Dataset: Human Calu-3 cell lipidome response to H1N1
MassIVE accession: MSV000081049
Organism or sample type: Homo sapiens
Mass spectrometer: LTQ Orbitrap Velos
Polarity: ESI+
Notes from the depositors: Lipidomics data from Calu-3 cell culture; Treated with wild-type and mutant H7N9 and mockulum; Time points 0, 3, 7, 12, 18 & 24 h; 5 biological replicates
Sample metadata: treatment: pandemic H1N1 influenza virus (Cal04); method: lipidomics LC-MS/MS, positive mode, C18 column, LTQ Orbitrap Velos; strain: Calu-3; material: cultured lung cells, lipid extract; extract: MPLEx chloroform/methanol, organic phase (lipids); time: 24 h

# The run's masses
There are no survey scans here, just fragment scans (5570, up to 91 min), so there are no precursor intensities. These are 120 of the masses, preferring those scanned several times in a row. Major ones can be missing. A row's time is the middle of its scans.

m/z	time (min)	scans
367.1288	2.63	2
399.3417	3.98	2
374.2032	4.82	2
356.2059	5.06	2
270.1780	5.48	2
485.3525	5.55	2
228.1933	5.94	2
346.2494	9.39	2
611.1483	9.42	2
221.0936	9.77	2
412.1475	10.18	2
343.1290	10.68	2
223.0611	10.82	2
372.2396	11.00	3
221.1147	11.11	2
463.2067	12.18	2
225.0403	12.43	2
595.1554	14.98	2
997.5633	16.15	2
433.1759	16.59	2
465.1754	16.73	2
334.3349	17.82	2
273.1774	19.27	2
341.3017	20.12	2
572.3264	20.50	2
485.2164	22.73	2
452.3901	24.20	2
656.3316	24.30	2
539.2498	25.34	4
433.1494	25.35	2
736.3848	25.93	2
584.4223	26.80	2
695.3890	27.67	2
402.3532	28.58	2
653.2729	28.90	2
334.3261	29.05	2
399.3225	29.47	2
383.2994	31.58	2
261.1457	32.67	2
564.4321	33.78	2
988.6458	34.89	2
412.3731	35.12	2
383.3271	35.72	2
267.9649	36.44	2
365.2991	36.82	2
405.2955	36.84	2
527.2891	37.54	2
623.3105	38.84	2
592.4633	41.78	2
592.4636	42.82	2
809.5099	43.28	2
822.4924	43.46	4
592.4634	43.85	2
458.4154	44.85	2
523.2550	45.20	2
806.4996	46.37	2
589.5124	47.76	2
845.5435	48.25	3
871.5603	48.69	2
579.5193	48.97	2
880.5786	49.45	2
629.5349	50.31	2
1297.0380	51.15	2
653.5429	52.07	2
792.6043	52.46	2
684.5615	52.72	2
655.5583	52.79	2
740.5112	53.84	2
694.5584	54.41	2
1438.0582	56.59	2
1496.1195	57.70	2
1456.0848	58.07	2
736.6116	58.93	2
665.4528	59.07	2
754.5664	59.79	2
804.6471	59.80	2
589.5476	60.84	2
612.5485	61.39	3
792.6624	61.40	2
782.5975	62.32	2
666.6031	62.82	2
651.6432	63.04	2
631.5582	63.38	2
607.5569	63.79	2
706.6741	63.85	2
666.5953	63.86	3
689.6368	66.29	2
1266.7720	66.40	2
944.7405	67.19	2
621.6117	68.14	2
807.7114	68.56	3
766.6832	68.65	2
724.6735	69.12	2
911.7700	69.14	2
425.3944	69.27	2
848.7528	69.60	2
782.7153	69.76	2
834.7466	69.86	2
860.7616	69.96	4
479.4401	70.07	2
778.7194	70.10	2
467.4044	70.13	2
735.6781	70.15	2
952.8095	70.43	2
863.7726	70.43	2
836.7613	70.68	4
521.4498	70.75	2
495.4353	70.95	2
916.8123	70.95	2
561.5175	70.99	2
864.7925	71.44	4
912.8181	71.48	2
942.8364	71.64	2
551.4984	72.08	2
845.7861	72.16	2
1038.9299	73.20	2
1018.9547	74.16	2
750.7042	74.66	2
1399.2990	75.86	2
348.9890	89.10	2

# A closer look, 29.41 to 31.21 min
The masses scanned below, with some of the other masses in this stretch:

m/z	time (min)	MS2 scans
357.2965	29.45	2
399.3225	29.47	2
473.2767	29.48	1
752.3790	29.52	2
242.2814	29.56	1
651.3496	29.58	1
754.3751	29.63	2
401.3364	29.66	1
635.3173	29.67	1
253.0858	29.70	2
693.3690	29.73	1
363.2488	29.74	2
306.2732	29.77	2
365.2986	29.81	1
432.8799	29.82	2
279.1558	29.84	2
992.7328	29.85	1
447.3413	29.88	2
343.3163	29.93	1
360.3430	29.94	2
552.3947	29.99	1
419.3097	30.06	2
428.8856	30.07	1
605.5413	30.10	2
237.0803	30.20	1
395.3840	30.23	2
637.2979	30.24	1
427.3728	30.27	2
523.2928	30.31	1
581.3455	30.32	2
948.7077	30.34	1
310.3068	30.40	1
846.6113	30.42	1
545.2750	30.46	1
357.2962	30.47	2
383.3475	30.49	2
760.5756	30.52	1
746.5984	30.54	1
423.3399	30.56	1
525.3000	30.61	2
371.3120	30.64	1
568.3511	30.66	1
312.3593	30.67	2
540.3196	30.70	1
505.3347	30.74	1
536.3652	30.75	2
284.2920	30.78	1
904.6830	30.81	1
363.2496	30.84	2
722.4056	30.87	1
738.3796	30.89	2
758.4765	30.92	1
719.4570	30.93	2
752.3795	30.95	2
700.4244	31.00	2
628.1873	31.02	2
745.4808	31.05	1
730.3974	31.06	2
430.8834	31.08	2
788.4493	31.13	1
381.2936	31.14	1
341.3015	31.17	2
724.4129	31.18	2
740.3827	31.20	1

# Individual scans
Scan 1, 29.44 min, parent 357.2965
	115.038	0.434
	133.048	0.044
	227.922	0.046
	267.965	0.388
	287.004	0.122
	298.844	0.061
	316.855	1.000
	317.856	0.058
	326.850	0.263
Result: Ion formula probably C21H41O4+.

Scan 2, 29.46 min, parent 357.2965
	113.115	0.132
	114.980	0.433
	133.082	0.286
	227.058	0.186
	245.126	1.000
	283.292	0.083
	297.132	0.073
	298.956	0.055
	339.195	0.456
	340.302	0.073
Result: Ion formula probably C21H41O4+. A better scan would help confirm this. Some main peaks are unassigned, so the spectrum may be mixed.

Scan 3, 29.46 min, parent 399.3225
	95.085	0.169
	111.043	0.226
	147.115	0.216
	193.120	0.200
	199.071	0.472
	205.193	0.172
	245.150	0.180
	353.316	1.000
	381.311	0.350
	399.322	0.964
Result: Ion formula probably C27H43O2+. (p = 0.76).
Peak formulas, by exact mass:
m/z 399.322 precursor
m/z 381.311 C27H41O+ loss of H2O
m/z 353.316 C26H41+ loss of CH2O2
m/z 245.150 C16H21O2+
m/z 205.193 C15H25+
m/z 193.120 C12H17O2+
m/z 147.115 C11H15+
m/z 111.043 C6H7O2+
m/z 95.085 C7H11+

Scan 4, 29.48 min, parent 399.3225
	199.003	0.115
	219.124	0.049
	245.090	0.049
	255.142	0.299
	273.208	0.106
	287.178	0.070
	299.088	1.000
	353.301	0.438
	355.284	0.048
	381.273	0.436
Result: Ion formula probably C27H43O2+. A better scan would help confirm this. Some main peaks are unassigned, so the spectrum may be mixed.

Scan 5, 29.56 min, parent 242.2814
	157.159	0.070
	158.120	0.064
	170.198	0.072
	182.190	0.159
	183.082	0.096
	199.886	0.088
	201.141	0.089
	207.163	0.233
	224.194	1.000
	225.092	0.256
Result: Ion formula probably C16H36N+. A better scan would help confirm this. Some main peaks are unassigned, so the spectrum may be mixed.

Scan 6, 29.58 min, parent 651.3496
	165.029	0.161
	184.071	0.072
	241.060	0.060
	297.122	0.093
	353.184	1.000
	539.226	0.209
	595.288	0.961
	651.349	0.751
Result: Losses from the precursor: C4H8 to 595.288. Candidate ion formulas, none certain: C29H56NaO14+, score 0.46; C37H52N2O6P+, score 0.13. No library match.

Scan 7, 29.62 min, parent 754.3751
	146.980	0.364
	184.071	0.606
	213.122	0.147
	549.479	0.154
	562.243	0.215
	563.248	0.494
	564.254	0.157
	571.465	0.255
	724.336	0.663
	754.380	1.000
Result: No confident formula. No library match.

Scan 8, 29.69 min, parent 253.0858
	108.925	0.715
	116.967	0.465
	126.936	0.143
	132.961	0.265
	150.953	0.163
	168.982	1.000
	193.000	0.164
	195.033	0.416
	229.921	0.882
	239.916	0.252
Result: No confident formula. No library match.

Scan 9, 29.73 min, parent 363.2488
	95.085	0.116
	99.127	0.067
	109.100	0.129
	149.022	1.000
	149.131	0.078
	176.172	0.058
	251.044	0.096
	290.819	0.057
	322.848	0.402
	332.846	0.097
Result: C22H35O4+; most likely C22H34O4 as [M+H]+. No structure assigned. (p = 0.85).
Possible structures for C22H34O4 [M+H]+ (probability):
Diheptyl phthalate, CCCCCCCOC(=O)c1ccccc1C(=O)OCCCCCCC (0.14)
Diisoheptyl phthalate, CC(C)CCCCOC(=O)c1ccccc1C(=O)OCCCCC(C)C (0.08)
2-(12-methyltridecoxycarbonyl)benzoic acid, CC(C)CCCCCCCCCCCOC(=O)c1ccccc1C(=O)O (0.03)
not listed (0.75)
Peak formulas, by exact mass:
m/z 149.131 C11H17+
m/z 149.022 C8H5O3+
m/z 109.100 C8H13+
m/z 95.085 C7H11+

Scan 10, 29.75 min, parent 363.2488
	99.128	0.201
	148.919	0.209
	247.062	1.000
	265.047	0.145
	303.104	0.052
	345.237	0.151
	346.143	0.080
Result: Composition C22H35O4+; not identified further. A better scan would help confirm this. Some main peaks are unassigned, so the spectrum may be mixed.

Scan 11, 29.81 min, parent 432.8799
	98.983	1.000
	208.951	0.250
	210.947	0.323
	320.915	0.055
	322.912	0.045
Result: Likely inorganic or metal-containing ion. (p = 0.80)

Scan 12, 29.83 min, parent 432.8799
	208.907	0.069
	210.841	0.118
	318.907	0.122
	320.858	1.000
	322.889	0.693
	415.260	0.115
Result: Likely inorganic or metal-containing ion. A better scan would help confirm this. (p = 0.78)

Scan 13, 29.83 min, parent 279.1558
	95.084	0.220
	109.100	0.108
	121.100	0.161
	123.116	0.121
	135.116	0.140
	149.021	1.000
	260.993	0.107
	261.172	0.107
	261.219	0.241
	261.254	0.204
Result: C16H23O4+; most likely C16H22O4 as [M+H]+. No structure assigned. A better scan would help confirm this. (p = 0.82).
Peak formulas, by exact mass:
m/z 149.021 C8H5O3+
m/z 135.116 C10H15+
m/z 123.116 C9H15+
m/z 121.100 C9H13+
m/z 109.100 C8H13+
m/z 95.084 C7H11+

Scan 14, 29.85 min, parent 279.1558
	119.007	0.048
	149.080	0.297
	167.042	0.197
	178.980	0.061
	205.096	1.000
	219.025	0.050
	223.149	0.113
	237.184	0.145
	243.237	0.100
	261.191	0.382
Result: Ion formula probably C16H23O4+. A better scan would help confirm this. Some main peaks are unassigned, so the spectrum may be mixed.

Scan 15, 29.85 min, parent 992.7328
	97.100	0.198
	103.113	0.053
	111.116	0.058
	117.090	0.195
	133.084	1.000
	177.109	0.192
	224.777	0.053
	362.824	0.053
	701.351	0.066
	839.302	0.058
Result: Small ions: 133.084 C6H13O3+, 117.090 C6H13O2+, 111.116 C8H15+, 97.100 C7H13+. Commonly read as 133.084 (polyethylene glycol unit), though other structures fit. No confident formula. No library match.

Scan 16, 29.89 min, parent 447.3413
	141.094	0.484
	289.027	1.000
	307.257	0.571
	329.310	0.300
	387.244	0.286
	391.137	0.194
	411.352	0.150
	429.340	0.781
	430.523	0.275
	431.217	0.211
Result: Ion formula probably C28H47O4+. A better scan would help confirm this. Some main peaks are unassigned, so the spectrum may be mixed.

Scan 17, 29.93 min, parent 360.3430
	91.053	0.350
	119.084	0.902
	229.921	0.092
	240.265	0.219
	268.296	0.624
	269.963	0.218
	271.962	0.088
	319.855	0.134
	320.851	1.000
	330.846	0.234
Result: Ion formula probably C21H46NO3+. A better scan would help confirm this. (p = 0.78).
Peak formulas, by exact mass:
m/z 268.296 C18H38N+ loss of C3H8O3
m/z 240.265 C16H34N+
m/z 119.084 C9H11+
m/z 91.053 C7H7+

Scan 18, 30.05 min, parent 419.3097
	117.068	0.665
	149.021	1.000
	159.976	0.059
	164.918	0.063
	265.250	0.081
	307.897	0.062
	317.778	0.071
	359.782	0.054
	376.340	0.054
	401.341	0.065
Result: Small ions: 149.021 C8H5O3+, 117.068 C9H9+. Commonly read as 149.021 (phthalate), though other structures fit. No confident formula. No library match.

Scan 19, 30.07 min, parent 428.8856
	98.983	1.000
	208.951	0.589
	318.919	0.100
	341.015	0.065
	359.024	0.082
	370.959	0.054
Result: Composition C9H16Cl6O4P+; not identified further.

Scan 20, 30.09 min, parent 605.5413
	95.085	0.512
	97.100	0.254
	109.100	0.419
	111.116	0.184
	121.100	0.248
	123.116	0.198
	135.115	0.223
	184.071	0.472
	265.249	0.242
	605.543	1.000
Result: Small ions: 135.115 C10H15+, 123.116 C9H15+, 121.100 C9H13+, 111.116 C8H15+, 109.100 C8H13+, 97.100 C7H13+, 95.085 C7H11+. No confident formula. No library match.

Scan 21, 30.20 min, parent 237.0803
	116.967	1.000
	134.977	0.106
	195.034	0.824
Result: Likely inorganic or metal-containing ion. (p = 0.93)

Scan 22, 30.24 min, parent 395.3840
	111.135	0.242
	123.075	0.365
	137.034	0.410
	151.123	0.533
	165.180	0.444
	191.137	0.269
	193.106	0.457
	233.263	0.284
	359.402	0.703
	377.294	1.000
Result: Composition C26H51O2+; not identified further. A better scan would help confirm this. Some main peaks are unassigned, so the spectrum may be mixed.

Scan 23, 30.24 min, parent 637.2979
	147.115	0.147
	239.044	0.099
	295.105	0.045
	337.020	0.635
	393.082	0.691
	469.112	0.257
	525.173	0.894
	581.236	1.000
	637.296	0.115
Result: Ion formula probably C33H51O8P2+. (p = 0.58).
Possible structures for C33H50O8P2 [M+H]+ (probability):
CC(C)(C)c1ccc(OP2(=O)OCC3(CO2)COP(=O)(Oc2ccc(C(C)(C)C)cc2C(C)(C)C)OC3)c(C(C)(C)C)c1 (0.28)
not listed (0.72)
Peak formulas, by exact mass:
m/z 637.296 precursor
m/z 581.236 C29H43O8P2+ loss of C4H8
m/z 525.173 C25H35O8P2+
m/z 469.112 C21H27O8P2+
m/z 393.082 C15H23O8P2+
m/z 337.020 C11H15O8P2+
m/z 295.105 C15H20O4P+
m/z 239.044 C11H12O4P+
m/z 147.115 C11H15+

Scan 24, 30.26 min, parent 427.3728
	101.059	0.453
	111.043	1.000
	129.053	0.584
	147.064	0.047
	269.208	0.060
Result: C26H51O4+; most likely C26H50O4 as [M+H]+. No structure assigned. (p = 0.99).
Possible structures for C26H50O4 [M+H]+ (probability):
bis(8-methylnonyl) hexanedioate, CC(C)CCCCCCCOC(=O)CCCCC(=O)OCCCCCCCC(C)C (0.21)
didecyl hexanedioate, CCCCCCCCCCOC(=O)CCCCC(=O)OCCCCCCCCCC (0.08)
bis(5-methyl-2-propan-2-ylhexyl) hexanedioate, CC(C)CCC(COC(=O)CCCCC(=O)OCC(CCC(C)C)C(C)C)C(C)C (0.03)
not listed (0.68)
Peak formulas, by exact mass:
m/z 269.208 C16H29O3+
m/z 147.064 C6H11O4+
m/z 129.053 C6H9O3+
m/z 111.043 C6H7O2+
m/z 101.059 C5H9O2+

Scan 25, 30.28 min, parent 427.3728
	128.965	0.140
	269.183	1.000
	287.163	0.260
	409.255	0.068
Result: Composition C26H51O4+; not identified further. A better scan would help confirm this. Some main peaks are unassigned, so the spectrum may be mixed.

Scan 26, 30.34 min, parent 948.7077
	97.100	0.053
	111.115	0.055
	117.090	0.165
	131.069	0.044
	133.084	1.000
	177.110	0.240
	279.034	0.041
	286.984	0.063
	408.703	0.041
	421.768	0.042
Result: C48H102NO16+; most likely C48H98O16 as [M+NH4]+. No structure assigned. (p = 0.90).
Peak formulas, by exact mass:
m/z 177.110 C8H17O4+
m/z 133.084 C6H13O3+
m/z 131.069 C6H11O3+
m/z 117.090 C6H13O2+
m/z 111.115 C8H15+
m/z 97.100 C7H13+

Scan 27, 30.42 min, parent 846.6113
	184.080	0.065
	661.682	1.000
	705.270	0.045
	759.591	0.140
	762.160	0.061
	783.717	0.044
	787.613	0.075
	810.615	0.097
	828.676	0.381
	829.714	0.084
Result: Ion formula probably C46H89NO10P+. A better scan would help confirm this.

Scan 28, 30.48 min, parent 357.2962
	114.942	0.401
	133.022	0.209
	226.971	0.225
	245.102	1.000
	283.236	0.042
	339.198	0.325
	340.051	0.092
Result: Ion formula probably C21H41O4+. A better scan would help confirm this. Some main peaks are unassigned, so the spectrum may be mixed.

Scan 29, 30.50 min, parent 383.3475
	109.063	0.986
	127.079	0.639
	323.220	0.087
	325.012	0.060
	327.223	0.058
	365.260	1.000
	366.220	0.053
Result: Composition C24H47O3+; not identified further. A better scan would help confirm this. Some main peaks are unassigned, so the spectrum may be mixed.

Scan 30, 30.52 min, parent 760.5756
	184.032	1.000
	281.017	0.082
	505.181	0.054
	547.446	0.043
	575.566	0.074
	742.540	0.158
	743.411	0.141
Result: Ion formula probably C42H83NO8P+. A better scan would help confirm this.

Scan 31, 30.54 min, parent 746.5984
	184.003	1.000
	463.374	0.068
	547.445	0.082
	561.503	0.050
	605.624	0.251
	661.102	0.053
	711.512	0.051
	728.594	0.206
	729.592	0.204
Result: Ion formula probably C42H85NO7P+.

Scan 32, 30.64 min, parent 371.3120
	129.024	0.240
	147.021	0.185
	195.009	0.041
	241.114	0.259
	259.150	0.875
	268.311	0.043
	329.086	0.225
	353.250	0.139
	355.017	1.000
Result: Composition C22H43O4+; not identified further. A better scan would help confirm this. Some main peaks are unassigned, so the spectrum may be mixed.

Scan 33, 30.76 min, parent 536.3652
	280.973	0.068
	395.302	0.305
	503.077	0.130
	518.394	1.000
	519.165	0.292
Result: Composition C27H55NO7P+; not identified further. A better scan would help confirm this. Some main peaks are unassigned, so the spectrum may be mixed.

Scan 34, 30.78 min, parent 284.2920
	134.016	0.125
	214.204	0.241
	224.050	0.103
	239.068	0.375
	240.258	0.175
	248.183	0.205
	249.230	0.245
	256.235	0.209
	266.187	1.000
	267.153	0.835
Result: Ion formula probably C18H38NO+. Some main peaks are unassigned, so the spectrum may be mixed.

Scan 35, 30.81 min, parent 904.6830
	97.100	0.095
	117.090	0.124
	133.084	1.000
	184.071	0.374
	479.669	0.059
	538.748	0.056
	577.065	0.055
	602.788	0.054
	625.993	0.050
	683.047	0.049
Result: Small ions: 133.084 C6H13O3+, 117.090 C6H13O2+, 97.100 C7H13+. Commonly read as 133.084 (polyethylene glycol unit), though other structures fit. No confident formula. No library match.

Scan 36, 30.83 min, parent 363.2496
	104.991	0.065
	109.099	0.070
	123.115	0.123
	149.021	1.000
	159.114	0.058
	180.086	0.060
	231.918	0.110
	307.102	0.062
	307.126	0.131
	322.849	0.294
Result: [M+H]+ of C22H34O4; a weak lead is Diheptyl phthalate, CCCCCCCOC(=O)c1ccccc1C(=O)OCCCCCCC or something close to it. (p = 0.56). Class: Benzene and substituted derivatives. A better scan would help confirm this.
Possible structures for C22H34O4 [M+H]+ (probability):
Diheptyl phthalate, CCCCCCCOC(=O)c1ccccc1C(=O)OCCCCCCC (0.18)
Diisoheptyl phthalate, CC(C)CCCCOC(=O)c1ccccc1C(=O)OCCCCC(C)C (0.06)
2-tetradecoxycarbonylbenzoic acid, CCCCCCCCCCCCCCOC(=O)c1ccccc1C(=O)O (0.03)
diheptan-3-yl benzene-1,2-dicarboxylate, CCCCC(CC)OC(=O)c1ccccc1C(=O)OC(CC)CCCC (0.03)
2-(12-methyltridecoxycarbonyl)benzoic acid, CC(C)CCCCCCCCCCCOC(=O)c1ccccc1C(=O)O (0.03)
not listed (0.67)
Peak formulas, by exact mass:
m/z 149.021 C8H5O3+
m/z 123.115 C9H15+
m/z 109.099 C8H13+

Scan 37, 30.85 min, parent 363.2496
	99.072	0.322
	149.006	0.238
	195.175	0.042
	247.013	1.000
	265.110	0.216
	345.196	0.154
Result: Composition C22H35O4+; not identified further. A better scan would help confirm this. Some main peaks are unassigned, so the spectrum may be mixed.

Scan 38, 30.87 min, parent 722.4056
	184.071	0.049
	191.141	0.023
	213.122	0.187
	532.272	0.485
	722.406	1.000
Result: Tentatively Antioxidant TH-1790, Cc1cc(C(C)(C)C)c(O)c(C)c1Cn1c(=O)n(Cc2c(C)cc(C(C)(C)C)c(O)c2C)c(=O)n(Cc2c(C)cc(C(C)(C)C)c(O)c2C)c1=O (C42H57N3O6, [M+Na]+). (p = 0.57).
Possible structures for C42H57N3O6 [M+Na]+ (probability):
Antioxidant TH-1790, Cc1cc(C(C)(C)C)c(O)c(C)c1Cn1c(=O)n(Cc2c(C)cc(C(C)(C)C)c(O)c2C)c(=O)n(Cc2c(C)cc(C(C)(C)C)c(O)c2C)c1=O (0.57)
CCc1cc(Cn2c(=O)n(Cc3cc(CC)c(O)c(C(C)(C)C)c3)c(=O)n(Cc3cc(CC)c(O)c(C(C)(C)C)c3)c2=O)cc(C(C)(C)C)c1O (0.04)
CC(C)c1cc(Cn2c(=O)n(Cc3cc(C(C)C)c(O)c(C(C)C)c3)c(=O)n(Cc3cc(C(C)C)c(O)c(C(C)C)c3)c2=O)cc(C(C)C)c1O (0.04)
not listed (0.35)
Peak formulas, by exact mass:
m/z 722.406 precursor
m/z 532.272 C29H39N3NaO5+
m/z 213.122 C13H18NaO+
m/z 191.141 C13H19O+
m/z 184.071 C10H11NNaO+

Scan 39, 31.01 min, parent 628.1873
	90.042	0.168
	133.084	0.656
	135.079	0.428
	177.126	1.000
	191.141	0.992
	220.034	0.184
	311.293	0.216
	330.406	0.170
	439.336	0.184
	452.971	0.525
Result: Small ions: 135.079 C9H11O+, 133.084 C6H13O3+. Commonly read as 133.084 (polyethylene glycol unit), though other structures fit. Candidate ion formulas, none certain: C20H38NO21+, score 0.23. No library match.

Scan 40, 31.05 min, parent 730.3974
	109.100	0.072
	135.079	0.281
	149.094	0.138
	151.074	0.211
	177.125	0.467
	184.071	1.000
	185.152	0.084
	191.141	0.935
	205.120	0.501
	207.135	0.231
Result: Small ions: 151.074 C9H11O2+, 149.094 C10H13O+, 135.079 C9H11O+, 109.100 C8H13+. No confident formula. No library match.

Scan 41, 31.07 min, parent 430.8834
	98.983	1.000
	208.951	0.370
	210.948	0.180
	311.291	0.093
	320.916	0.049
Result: Likely inorganic or metal-containing ion. (p = 0.80)

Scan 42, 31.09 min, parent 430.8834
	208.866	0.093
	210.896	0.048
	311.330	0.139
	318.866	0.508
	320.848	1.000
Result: Likely inorganic or metal-containing ion. A better scan would help confirm this. (p = 0.78)

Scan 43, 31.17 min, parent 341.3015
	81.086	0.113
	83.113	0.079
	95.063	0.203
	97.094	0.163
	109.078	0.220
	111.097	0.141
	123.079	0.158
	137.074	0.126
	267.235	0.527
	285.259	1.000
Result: Ion formula probably C21H41O3+. A better scan would help confirm this.

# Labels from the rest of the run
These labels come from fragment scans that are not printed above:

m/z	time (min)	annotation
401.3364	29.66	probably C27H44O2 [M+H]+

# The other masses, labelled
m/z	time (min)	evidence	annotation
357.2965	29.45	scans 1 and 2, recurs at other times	tentatively C21H41O4+ (perhaps background, or a peak's tail)
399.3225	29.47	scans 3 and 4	tentatively C27H43O2+
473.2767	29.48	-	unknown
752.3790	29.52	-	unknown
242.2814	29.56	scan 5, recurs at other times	tentatively C16H36N+ (the spectrum may be mixed) (perhaps background, or a peak's tail)
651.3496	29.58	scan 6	unknown
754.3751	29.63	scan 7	unknown
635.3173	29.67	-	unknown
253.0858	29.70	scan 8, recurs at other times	unknown (perhaps background, or a peak's tail)
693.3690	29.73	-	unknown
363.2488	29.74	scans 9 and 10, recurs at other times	probably C22H34O4 [M+H]+ (perhaps background, or a peak's tail)
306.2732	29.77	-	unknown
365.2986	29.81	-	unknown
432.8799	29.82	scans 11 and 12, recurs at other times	probably an inorganic or metal-containing ion (perhaps background, or a peak's tail)
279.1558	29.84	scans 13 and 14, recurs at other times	probably C16H22O4 [M+H]+ (perhaps background, or a peak's tail)
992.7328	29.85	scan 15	unknown
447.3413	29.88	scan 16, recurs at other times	tentatively C28H47O4+ (the spectrum may be mixed) (perhaps background, or a peak's tail)
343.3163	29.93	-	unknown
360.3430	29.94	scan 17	tentatively C21H46NO3+
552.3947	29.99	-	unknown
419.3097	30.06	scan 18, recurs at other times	unknown (perhaps background, or a peak's tail)
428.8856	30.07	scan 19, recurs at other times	probably C9H16Cl6O4P+ (perhaps background, or a peak's tail)
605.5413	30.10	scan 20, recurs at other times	unknown (perhaps background, or a peak's tail)
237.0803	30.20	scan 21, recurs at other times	probably an inorganic or metal-containing ion (perhaps background, or a peak's tail)
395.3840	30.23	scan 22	probably C26H51O2+ (the spectrum may be mixed)
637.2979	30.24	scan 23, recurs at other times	tentatively C33H51O8P2+ (perhaps background, or a peak's tail)
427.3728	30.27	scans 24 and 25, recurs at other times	probably C26H50O4 [M+H]+ (perhaps background, or a peak's tail)
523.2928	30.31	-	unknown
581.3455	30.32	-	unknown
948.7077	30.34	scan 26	probably C48H98O16 [M+NH4]+
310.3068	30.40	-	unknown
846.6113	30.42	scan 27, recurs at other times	tentatively C46H89NO10P+ (perhaps background, or a peak's tail)
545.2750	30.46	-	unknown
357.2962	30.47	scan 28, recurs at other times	tentatively C21H41O4+ (the spectrum may be mixed) (perhaps background, or a peak's tail)
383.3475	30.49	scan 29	probably C24H47O3+ (the spectrum may be mixed)
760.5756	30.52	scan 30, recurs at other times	tentatively C42H83NO8P+ (perhaps background, or a peak's tail)
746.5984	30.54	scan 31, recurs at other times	tentatively C42H85NO7P+ (perhaps background, or a peak's tail)
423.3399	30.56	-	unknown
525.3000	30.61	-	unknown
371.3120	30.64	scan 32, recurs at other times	probably C22H43O4+ (the spectrum may be mixed) (perhaps background, or a peak's tail)
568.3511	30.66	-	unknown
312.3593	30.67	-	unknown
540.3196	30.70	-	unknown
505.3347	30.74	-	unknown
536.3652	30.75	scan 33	probably C27H55NO7P+ (the spectrum may be mixed)
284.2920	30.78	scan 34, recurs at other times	tentatively C18H38NO+ (the spectrum may be mixed) (perhaps background, or a peak's tail)
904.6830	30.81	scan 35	unknown
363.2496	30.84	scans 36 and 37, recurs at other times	tentatively Diheptyl phthalate or an isomer, C22H34O4 [M+H]+, usually a lab contaminant (perhaps background, or a peak's tail)
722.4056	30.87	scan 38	tentatively Antioxidant TH-1790, C42H57N3O6 [M+Na]+, usually a lab contaminant
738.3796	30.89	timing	probably [M+K]+ of the molecule that gives 722.4056 (tentatively Antioxidant TH-1790), usually a lab contaminant
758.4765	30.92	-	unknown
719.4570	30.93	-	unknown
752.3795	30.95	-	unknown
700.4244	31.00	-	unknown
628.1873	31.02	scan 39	unknown
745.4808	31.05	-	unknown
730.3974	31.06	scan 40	unknown
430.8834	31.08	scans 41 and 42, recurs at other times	probably an inorganic or metal-containing ion (perhaps background, or a peak's tail)
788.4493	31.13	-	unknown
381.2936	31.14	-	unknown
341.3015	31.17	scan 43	tentatively C21H41O3+
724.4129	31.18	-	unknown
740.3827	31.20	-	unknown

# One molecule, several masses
- At 30.87 min, 2 masses probably come from one molecule, tentatively Antioxidant TH-1790 (C42H57N3O6), usually a lab contaminant: 722.4056 [M+Na]+ and 738.3796 [M+K]+.